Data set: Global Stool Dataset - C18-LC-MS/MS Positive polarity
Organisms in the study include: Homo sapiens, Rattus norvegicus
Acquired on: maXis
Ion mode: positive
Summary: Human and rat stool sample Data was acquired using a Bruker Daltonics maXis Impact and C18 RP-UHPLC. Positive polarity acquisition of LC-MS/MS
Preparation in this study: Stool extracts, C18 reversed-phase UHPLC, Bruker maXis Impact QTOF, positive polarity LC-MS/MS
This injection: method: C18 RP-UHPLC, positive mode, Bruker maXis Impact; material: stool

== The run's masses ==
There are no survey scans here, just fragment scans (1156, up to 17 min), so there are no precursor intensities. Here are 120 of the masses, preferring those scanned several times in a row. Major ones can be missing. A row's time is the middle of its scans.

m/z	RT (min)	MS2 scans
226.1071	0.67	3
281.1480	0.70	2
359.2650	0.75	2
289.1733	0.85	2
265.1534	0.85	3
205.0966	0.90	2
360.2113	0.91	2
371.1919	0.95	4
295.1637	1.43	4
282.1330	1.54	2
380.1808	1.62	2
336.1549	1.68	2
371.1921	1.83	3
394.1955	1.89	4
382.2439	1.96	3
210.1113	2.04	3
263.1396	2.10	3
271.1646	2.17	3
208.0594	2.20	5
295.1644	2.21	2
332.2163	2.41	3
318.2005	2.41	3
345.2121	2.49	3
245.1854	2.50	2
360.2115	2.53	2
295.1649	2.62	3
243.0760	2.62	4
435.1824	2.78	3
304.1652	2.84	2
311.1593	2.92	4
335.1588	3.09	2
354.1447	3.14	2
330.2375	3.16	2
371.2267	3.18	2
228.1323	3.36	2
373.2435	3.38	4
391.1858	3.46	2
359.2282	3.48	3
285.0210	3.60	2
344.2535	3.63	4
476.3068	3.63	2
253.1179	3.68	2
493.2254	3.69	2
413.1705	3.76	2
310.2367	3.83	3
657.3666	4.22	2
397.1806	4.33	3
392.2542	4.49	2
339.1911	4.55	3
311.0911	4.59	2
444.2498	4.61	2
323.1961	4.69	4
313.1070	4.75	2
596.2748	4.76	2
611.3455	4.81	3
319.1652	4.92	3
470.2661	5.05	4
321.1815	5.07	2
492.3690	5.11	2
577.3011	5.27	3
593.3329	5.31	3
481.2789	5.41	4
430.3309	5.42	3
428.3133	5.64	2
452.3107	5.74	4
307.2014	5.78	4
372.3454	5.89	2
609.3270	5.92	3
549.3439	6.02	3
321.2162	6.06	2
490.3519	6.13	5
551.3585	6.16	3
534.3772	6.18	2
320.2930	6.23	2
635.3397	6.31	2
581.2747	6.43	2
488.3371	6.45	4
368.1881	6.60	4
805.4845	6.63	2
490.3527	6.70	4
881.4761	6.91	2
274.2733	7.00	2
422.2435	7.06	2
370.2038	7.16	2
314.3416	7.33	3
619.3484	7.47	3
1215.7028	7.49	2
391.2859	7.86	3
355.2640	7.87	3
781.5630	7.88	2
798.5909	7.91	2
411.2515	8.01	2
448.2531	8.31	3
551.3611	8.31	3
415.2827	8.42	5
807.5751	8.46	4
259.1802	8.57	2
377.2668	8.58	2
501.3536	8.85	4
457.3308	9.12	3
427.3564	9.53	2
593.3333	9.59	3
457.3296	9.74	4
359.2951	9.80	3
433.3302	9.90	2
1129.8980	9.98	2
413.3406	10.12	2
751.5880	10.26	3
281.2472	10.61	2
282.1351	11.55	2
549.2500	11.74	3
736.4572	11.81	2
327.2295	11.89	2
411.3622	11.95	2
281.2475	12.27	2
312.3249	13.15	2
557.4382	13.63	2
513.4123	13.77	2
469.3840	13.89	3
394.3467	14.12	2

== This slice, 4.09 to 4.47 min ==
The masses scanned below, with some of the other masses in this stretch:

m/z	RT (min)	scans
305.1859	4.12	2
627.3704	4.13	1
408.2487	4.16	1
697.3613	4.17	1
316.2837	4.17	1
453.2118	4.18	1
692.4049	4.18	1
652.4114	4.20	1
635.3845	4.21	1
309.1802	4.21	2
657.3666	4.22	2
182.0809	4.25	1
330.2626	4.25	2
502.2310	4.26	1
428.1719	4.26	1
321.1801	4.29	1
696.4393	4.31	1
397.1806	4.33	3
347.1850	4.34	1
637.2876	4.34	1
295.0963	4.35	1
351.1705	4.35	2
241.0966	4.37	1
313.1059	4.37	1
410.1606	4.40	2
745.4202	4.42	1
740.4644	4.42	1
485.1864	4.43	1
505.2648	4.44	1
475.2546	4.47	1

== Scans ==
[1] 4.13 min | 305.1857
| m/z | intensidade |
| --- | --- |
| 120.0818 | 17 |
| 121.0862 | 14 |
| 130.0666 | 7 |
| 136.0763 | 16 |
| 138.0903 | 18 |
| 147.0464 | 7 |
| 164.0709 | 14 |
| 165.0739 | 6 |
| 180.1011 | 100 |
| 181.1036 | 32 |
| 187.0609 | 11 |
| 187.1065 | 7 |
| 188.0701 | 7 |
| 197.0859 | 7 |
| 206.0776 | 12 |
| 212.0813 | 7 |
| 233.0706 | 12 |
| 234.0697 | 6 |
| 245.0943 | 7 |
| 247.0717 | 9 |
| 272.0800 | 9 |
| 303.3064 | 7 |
Low-mass fragments fit 136.0763 C8H10NO+, 121.0862 C5H13O3+. Commonly read as 136.0763 (tyrosine immonium), though other structures fit.

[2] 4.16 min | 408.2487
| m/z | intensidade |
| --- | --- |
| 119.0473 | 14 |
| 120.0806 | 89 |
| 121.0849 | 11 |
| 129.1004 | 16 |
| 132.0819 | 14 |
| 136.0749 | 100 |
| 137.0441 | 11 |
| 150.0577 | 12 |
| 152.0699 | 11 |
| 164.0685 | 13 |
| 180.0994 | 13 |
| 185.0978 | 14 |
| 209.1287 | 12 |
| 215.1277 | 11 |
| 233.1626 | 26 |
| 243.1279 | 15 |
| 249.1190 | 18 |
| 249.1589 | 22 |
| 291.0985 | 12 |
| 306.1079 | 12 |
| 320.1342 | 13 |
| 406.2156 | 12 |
Low-mass fragments fit 120.0806 C8H10N+. Commonly read as 120.0806 (phenylalanine immonium), though other structures fit.

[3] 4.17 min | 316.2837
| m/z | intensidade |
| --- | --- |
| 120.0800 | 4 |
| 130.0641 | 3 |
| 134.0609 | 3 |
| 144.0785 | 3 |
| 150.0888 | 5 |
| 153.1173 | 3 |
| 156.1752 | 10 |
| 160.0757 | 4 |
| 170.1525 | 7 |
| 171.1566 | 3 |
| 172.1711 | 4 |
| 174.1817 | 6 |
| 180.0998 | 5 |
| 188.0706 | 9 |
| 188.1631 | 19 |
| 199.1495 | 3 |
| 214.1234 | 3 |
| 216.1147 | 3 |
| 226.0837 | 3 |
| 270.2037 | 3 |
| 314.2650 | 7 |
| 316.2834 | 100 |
Tentative composition C18H38NO3+.

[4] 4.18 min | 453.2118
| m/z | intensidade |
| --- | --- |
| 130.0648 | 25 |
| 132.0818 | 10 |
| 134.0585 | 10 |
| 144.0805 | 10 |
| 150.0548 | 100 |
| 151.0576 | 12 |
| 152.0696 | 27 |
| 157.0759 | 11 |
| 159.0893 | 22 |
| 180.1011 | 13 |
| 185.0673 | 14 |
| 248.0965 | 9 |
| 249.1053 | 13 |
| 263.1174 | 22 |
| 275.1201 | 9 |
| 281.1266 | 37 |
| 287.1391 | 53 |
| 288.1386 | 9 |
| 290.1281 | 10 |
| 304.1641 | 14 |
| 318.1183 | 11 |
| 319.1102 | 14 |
Likely formula C24H28N4O5 ([M+H]+, ion C24H29N4O5+).
Fragment ions: 130.0648 C9H8N+; 144.0805 C10H10N+; 150.0548 C8H8NO2+; 152.0696 C8H10NO2+; 157.0759 C10H9N2+; 180.1011 C10H14NO2+; 185.0673 C6H9N4O3+; 263.1174 C17H15N2O+; 281.1266 C17H17N2O2+; 287.1391 C16H19N2O3+; 288.1386 C20H18NO+; 290.1281 C18H16N3O+; 304.1641 C16H22N3O3+

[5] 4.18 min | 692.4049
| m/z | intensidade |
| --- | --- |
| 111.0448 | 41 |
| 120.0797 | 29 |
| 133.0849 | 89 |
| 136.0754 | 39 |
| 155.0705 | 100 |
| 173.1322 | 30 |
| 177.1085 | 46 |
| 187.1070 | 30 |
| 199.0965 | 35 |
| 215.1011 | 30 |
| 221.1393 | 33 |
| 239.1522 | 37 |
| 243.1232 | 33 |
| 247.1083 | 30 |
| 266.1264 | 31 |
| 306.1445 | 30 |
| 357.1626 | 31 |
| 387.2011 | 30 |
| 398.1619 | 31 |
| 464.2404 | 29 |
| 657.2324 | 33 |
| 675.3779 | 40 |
Losses from the precursor: NH3 to 675.3779. Low-mass fragments fit 173.1322 C13H17+, 155.0705 C8H11O3+, 111.0448 C6H7O2+.

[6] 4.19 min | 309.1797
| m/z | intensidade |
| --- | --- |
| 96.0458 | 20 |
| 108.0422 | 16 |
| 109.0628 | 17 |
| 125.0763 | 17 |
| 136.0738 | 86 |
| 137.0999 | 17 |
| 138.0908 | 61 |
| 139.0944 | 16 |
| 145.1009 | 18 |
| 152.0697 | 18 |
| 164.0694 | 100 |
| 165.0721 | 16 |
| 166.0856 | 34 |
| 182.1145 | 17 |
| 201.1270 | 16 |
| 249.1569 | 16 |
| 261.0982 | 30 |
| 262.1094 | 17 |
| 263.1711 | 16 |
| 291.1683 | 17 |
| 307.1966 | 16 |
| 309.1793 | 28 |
Tentative composition C16H25N2O4+.

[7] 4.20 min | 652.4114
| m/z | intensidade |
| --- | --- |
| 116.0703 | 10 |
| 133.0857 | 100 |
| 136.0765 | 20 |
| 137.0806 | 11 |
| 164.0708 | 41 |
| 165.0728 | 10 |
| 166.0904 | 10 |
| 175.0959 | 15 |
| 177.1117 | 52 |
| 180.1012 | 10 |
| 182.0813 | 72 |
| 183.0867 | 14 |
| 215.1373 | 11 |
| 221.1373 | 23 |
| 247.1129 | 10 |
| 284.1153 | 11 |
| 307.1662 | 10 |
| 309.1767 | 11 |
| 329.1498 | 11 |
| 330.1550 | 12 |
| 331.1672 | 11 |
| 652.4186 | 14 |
Tentative composition C28H62NO15+. Likely class: Organooxygen compounds.
Fragment ions: 133.0857 C6H13O3+; 137.0806 C5H13O4+; 164.0708 C9H10NO2+; 175.0959 C8H15O4+; 177.1117 C8H17O4+; 180.1012 C10H14NO2+; 182.0813 C9H12NO3+; 221.1373 C10H21O5+; 247.1129 C18H15O+; 307.1662 C21H23O2+; 330.1550 C15H24NO7+; 331.1672 C23H23O2+

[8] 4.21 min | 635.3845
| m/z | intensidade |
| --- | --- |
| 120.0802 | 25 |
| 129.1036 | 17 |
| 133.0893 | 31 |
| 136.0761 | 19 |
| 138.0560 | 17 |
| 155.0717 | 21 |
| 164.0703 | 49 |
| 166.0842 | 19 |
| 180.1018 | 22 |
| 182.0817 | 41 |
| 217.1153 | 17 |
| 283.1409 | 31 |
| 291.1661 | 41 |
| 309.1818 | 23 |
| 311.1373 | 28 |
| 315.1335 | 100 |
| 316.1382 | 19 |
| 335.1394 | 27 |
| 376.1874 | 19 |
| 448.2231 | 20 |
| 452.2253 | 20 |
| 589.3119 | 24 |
Low-mass fragments fit 136.0761 C8H10NO+, 120.0802 C8H10N+. Commonly read as 136.0761 (tyrosine immonium), 120.0802 (phenylalanine immonium), though other structures fit.

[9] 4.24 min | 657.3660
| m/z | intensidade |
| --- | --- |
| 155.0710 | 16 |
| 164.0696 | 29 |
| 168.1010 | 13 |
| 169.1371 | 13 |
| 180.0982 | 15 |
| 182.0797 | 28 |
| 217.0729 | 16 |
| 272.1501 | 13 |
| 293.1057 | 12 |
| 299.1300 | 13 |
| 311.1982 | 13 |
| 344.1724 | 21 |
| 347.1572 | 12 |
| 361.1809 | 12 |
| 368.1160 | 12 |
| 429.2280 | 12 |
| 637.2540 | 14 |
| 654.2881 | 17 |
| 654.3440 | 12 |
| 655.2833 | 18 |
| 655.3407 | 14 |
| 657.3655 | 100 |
Tentative composition C28H58NaO15+. This ion alone may not settle the call.

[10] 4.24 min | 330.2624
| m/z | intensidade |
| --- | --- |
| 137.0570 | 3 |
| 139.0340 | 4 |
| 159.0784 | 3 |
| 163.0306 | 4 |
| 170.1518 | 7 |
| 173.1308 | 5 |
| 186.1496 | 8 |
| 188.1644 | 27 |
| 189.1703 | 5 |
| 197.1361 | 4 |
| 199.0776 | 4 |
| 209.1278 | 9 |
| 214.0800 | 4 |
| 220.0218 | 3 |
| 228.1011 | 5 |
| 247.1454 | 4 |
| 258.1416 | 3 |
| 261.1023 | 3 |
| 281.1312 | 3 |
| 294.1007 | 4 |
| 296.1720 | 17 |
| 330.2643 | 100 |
Tentative composition C18H36NO4+.

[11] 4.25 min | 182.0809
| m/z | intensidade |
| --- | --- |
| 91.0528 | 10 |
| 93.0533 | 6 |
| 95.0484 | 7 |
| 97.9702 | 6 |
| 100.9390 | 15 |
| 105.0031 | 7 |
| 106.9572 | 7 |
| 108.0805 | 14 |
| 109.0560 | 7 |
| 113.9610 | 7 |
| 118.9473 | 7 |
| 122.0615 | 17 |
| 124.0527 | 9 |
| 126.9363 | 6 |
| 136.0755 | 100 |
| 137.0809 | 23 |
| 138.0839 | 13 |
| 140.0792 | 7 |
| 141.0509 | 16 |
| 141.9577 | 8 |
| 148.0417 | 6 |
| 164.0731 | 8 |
Likely formula C9H11NO3 ([M+H]+, ion C9H12NO3+).
Fragment ions: 91.0528 C7H7+; 93.0533 C3H9O3+; 95.0484 C6H7O+; 108.0805 C7H10N+; 136.0755 C8H10NO+

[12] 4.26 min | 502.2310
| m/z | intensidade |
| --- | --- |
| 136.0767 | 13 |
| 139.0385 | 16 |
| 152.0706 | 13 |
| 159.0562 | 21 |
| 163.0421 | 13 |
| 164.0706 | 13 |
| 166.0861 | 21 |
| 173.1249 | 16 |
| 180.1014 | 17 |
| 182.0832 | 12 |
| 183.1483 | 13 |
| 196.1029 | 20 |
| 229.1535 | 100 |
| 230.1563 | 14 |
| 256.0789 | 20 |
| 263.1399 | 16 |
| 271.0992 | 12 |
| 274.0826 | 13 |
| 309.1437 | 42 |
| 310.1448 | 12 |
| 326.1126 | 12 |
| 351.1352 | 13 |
Unassigned.

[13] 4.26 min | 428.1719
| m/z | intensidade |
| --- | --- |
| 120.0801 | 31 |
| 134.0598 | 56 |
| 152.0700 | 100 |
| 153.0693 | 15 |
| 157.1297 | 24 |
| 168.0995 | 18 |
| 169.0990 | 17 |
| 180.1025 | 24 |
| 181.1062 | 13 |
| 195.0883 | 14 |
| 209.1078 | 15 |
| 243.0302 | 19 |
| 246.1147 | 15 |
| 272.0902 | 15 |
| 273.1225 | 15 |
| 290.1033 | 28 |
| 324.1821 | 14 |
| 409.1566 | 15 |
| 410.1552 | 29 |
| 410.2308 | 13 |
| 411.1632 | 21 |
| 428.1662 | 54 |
Low-mass fragments fit 120.0801 C8H10N+. Commonly read as 120.0801 (phenylalanine immonium), though other structures fit.

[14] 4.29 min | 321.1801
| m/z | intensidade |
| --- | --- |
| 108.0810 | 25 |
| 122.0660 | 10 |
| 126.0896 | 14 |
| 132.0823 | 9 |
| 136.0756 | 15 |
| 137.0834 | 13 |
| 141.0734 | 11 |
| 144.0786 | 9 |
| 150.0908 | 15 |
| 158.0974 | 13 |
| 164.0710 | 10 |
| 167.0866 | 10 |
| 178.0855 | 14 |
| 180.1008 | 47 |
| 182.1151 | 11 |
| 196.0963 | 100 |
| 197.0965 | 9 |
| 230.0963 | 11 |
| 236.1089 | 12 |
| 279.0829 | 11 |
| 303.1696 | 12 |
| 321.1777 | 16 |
Tentative composition C17H25N2O4+. The call may need more than this one scan.
Fragment ions: 108.0810 C7H10N+; 136.0756 C8H10NO+; 150.0908 C9H12NO+; 164.0710 C9H10NO2+; 178.0855 C10H12NO2+; 180.1008 C10H14NO2+; 196.0963 C10H14NO3+; 197.0965 C14H13O+; 303.1696 C17H23N2O3+; 321.1777 C17H25N2O4+ precursor

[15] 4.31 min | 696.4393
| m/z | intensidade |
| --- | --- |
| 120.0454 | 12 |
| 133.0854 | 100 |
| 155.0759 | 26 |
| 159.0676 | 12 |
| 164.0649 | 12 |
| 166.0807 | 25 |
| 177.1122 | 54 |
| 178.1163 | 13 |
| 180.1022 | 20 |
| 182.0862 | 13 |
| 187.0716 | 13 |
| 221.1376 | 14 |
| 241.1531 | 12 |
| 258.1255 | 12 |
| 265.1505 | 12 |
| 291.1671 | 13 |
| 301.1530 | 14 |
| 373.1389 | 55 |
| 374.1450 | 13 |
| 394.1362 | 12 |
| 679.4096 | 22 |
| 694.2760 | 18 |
[M+NH4]+ of C30H62O16, probably HO-PEG15-OH, OCCOCCOCCOCCOCCOCCOCCOCCOCCOCCOCCOCCOCCOCCOCCO. This scan alone may not settle the call.
Fragment ions: 133.0854 C6H13O3+ (piece *CCOCCOCCO); 177.1122 C8H17O4+ (piece *CCOCCOCCOCCO); 180.1022 C10H14NO2+; 221.1376 C10H21O5+ (piece *CCOCCOCCOCCOCCO); 258.1255 C19H16N+; 679.4096 C30H63O16+
Structure candidates for C30H62O16 [M+NH4]+, most likely first: HO-PEG15-OH, OCCOCCOCCOCCOCCOCCOCCOCCOCCOCCOCCOCCOCCOCCOCCO (0.82); none of these (0.18)

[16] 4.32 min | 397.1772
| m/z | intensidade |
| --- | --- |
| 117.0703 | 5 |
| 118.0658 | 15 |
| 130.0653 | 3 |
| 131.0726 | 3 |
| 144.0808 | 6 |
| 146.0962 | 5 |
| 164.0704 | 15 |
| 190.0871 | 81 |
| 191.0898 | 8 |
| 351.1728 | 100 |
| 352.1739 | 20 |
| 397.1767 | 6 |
Benazeprilat, O=C(O)CN1C(=O)C(NC(CCc2ccccc2)C(=O)O)CCc2ccccc21 or a close isomer (C22H24N2O5, [M+H]+).

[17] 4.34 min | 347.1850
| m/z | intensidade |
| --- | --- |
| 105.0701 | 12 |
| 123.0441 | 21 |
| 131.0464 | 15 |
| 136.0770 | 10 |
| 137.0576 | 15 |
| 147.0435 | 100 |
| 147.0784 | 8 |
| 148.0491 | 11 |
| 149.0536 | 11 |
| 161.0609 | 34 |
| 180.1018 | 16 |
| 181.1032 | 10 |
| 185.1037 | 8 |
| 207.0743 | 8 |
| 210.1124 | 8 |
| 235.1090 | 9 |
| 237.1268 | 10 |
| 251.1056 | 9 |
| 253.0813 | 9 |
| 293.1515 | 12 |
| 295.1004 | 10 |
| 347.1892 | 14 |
Ion formula C20H27O5+; adduct and structure open.
Fragment ions: 105.0701 C8H9+; 123.0441 C7H7O2+; 147.0435 C9H7O2+; 237.1268 C17H17O+; 251.1056 C17H15O2+; 293.1515 C20H21O2+

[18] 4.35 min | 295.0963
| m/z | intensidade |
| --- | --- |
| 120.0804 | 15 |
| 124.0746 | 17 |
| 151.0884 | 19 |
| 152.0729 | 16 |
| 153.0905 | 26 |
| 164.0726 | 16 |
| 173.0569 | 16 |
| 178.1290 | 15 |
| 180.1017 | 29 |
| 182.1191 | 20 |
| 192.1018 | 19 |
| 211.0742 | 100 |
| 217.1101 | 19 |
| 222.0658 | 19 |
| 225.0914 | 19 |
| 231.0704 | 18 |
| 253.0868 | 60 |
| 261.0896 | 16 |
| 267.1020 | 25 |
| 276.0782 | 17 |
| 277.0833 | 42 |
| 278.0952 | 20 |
Losses from the precursor: CO to 267.1020. Low-mass fragments fit 120.0804 C8H10N+. Commonly read as 120.0804 (phenylalanine immonium), though other structures fit.

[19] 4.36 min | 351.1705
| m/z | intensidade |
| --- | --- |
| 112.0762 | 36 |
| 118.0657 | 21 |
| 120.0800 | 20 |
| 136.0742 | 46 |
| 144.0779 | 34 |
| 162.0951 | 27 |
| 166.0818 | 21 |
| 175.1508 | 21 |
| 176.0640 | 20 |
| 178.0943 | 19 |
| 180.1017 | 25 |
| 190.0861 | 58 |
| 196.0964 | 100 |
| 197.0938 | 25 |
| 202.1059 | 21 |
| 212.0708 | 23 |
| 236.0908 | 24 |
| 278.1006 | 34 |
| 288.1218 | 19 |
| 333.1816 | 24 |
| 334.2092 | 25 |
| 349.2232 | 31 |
Tentative composition C21H23N2O3+.
Fragment ions: 112.0762 C6H10NO+; 118.0657 C8H8N+; 120.0800 C8H10N+; 136.0742 C8H10NO+; 180.1017 C10H14NO2+; 190.0861 C11H12NO2+; 196.0964 C10H14NO3+; 212.0708 C13H10NO2+

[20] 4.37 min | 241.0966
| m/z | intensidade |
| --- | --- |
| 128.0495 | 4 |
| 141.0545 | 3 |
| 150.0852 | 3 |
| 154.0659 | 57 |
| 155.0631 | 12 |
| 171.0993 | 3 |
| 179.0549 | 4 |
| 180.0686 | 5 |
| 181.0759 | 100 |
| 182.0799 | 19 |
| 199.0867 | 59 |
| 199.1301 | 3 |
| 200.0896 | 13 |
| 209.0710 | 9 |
Likely formula C14H12N2O2 ([M+H]+, ion C14H13N2O2+).
Fragment ions: 154.0659 C11H8N+; 181.0759 C12H9N2+; 199.0867 C12H11N2O+; 209.0710 C13H9N2O+

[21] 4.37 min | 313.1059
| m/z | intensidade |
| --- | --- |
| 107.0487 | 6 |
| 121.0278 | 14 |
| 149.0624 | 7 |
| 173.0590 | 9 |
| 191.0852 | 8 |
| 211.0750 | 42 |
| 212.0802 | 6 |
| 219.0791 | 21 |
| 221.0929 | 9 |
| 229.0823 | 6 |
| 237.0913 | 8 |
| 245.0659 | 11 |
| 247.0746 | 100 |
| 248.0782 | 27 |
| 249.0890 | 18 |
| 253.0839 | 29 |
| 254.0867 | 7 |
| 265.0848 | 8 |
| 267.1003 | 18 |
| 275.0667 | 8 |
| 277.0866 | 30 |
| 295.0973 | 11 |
Likely formula C18H16O5 ([M+H]+, ion C18H17O5+).
Fragment ions: 107.0487 C7H7O+; 121.0278 C7H5O2+; 173.0590 C11H9O2+; 191.0852 C15H11+; 211.0750 C14H11O2+; 219.0791 C16H11O+; 237.0913 C16H13O2+; 247.0746 C17H11O2+; 249.0890 C17H13O2+; 253.0839 C16H13O3+; 265.0848 C17H13O3+; 267.1003 C17H15O3+; 277.0866 C18H13O3+; 295.0973 C18H15O4+

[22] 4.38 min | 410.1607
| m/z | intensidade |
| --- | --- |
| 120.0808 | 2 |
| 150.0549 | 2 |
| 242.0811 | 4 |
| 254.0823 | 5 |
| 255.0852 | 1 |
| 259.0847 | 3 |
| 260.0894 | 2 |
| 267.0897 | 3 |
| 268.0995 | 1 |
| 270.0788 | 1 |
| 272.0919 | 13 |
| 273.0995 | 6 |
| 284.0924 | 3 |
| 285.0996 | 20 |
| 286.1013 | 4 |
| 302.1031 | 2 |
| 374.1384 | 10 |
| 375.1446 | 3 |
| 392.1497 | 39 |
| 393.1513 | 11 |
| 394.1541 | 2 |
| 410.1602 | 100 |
Likely formula C23H23NO6 ([M+H]+, ion C23H24NO6+).
Fragment ions: 120.0808 C8H10N+; 150.0549 C8H8NO2+; 242.0811 C14H12NO3+; 254.0823 C15H12NO3+; 260.0894 C14H14NO4+; 272.0919 C15H14NO4+; 284.0924 C16H14NO4+; 302.1031 C16H16NO5+; 374.1384 C23H20NO4+; 392.1497 C23H22NO5+; 410.1602 C23H24NO6+ precursor

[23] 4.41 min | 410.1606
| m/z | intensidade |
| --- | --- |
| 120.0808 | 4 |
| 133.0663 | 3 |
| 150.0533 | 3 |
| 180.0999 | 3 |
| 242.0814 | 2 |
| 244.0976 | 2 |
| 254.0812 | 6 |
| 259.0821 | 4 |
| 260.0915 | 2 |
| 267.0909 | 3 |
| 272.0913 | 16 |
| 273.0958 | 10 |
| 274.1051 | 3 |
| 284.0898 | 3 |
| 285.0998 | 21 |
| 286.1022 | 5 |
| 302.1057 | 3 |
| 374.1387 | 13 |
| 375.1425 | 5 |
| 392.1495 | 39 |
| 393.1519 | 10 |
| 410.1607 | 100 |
Likely formula C23H23NO6 ([M+H]+, ion C23H24NO6+).
Fragment ions: 120.0808 C8H10N+; 150.0533 C8H8NO2+; 242.0814 C14H12NO3+; 244.0976 C14H14NO3+; 254.0812 C15H12NO3+; 260.0915 C14H14NO4+; 272.0913 C15H14NO4+; 274.1051 C15H16NO4+; 284.0898 C16H14NO4+; 374.1387 C23H20NO4+; 392.1495 C23H22NO5+; 410.1607 C23H24NO6+ precursor

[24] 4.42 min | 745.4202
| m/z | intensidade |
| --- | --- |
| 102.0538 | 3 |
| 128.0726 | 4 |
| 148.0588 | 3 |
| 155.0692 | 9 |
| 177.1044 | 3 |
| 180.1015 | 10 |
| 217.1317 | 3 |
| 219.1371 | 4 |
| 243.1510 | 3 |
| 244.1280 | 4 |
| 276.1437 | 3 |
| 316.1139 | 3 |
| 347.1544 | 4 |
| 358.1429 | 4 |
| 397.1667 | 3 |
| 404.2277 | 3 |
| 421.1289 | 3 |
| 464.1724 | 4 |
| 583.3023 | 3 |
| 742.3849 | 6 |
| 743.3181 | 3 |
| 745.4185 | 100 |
Tentative composition C32H66NaO17+. This ion alone may not settle the call.

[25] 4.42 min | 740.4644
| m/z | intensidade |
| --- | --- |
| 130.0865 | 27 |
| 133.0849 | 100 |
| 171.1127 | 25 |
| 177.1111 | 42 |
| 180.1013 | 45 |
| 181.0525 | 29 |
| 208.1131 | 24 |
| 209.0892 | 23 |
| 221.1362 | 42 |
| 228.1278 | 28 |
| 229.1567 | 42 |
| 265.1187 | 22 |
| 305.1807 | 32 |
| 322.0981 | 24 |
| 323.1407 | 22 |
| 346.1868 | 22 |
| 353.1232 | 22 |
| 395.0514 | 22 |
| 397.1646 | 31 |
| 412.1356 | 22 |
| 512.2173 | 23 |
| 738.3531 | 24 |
Tentative composition C32H70NO17+. This scan alone may not settle the call.
Fragment ions: 133.0849 C6H13O3+; 177.1111 C8H17O4+; 180.1013 C10H14NO2+; 208.1131 C15H14N+; 221.1362 C10H21O5+; 229.1567 C16H21O+; 322.0981 C8H20NO12+; 323.1407 C24H19O+; 346.1868 C16H28NO7+; 353.1232 C17H21O8+; 397.1646 C23H25O6+; 512.2173 C17H38NO16+

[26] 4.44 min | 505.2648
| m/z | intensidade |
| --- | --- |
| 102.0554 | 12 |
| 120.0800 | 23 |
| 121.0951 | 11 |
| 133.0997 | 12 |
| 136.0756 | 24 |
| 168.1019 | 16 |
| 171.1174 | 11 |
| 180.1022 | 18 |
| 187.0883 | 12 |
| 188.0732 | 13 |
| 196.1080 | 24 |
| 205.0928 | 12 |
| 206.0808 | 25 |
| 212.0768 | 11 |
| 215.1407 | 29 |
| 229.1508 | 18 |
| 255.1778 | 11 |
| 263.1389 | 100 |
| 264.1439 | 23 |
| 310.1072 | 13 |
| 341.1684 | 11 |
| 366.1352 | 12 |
Tentative composition C25H37N4O7+.
Fragment ions: 102.0554 C4H8NO2+; 120.0800 C8H10N+; 133.0997 C10H13+; 136.0756 C8H10NO+; 168.1019 C9H14NO2+; 171.1174 C13H15+; 180.1022 C10H14NO2+; 196.1080 C9H14N3O2+; 205.0928 C6H13N4O4+; 206.0808 C11H12NO3+; 212.0768 C6H14NO7+; 263.1389 C14H19N2O3+; 341.1684 C16H25N2O6+

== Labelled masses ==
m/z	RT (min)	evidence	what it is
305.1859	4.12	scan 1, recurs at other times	unknown (perhaps background, or a peak's tail)
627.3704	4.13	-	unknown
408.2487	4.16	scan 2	unknown
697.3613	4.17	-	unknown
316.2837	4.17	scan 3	tentatively C18H38NO3+
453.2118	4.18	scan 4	probably C24H28N4O5 [M+H]+
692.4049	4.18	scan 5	unknown
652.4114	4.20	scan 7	tentatively C28H62NO15+, in a PEG-type series, so probably a contaminant
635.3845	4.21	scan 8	unknown
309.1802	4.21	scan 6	tentatively C16H25N2O4+
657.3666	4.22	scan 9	tentatively C28H58NaO15+
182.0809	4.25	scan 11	probably C9H11NO3 [M+H]+
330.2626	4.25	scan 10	tentatively C18H36NO4+
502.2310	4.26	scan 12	unknown
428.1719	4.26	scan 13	unknown
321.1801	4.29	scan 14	tentatively C17H25N2O4+
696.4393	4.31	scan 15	likely HO-PEG15-OH, C30H62O16 [M+NH4]+, usually a lab contaminant
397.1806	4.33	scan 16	likely Benazeprilat or an isomer, C22H24N2O5 [M+H]+
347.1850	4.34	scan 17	C20H27O5+
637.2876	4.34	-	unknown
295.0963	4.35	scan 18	unknown
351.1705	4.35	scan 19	tentatively C21H23N2O3+
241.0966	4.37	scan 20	probably C14H12N2O2 [M+H]+
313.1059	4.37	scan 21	probably C18H16O5 [M+H]+
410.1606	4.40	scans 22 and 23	probably C23H23NO6 [M+H]+
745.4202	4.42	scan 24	tentatively C32H66NaO17+
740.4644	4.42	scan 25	tentatively C32H70NO17+, in a PEG-type series, so probably a contaminant
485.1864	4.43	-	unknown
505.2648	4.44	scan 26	tentatively C25H37N4O7+
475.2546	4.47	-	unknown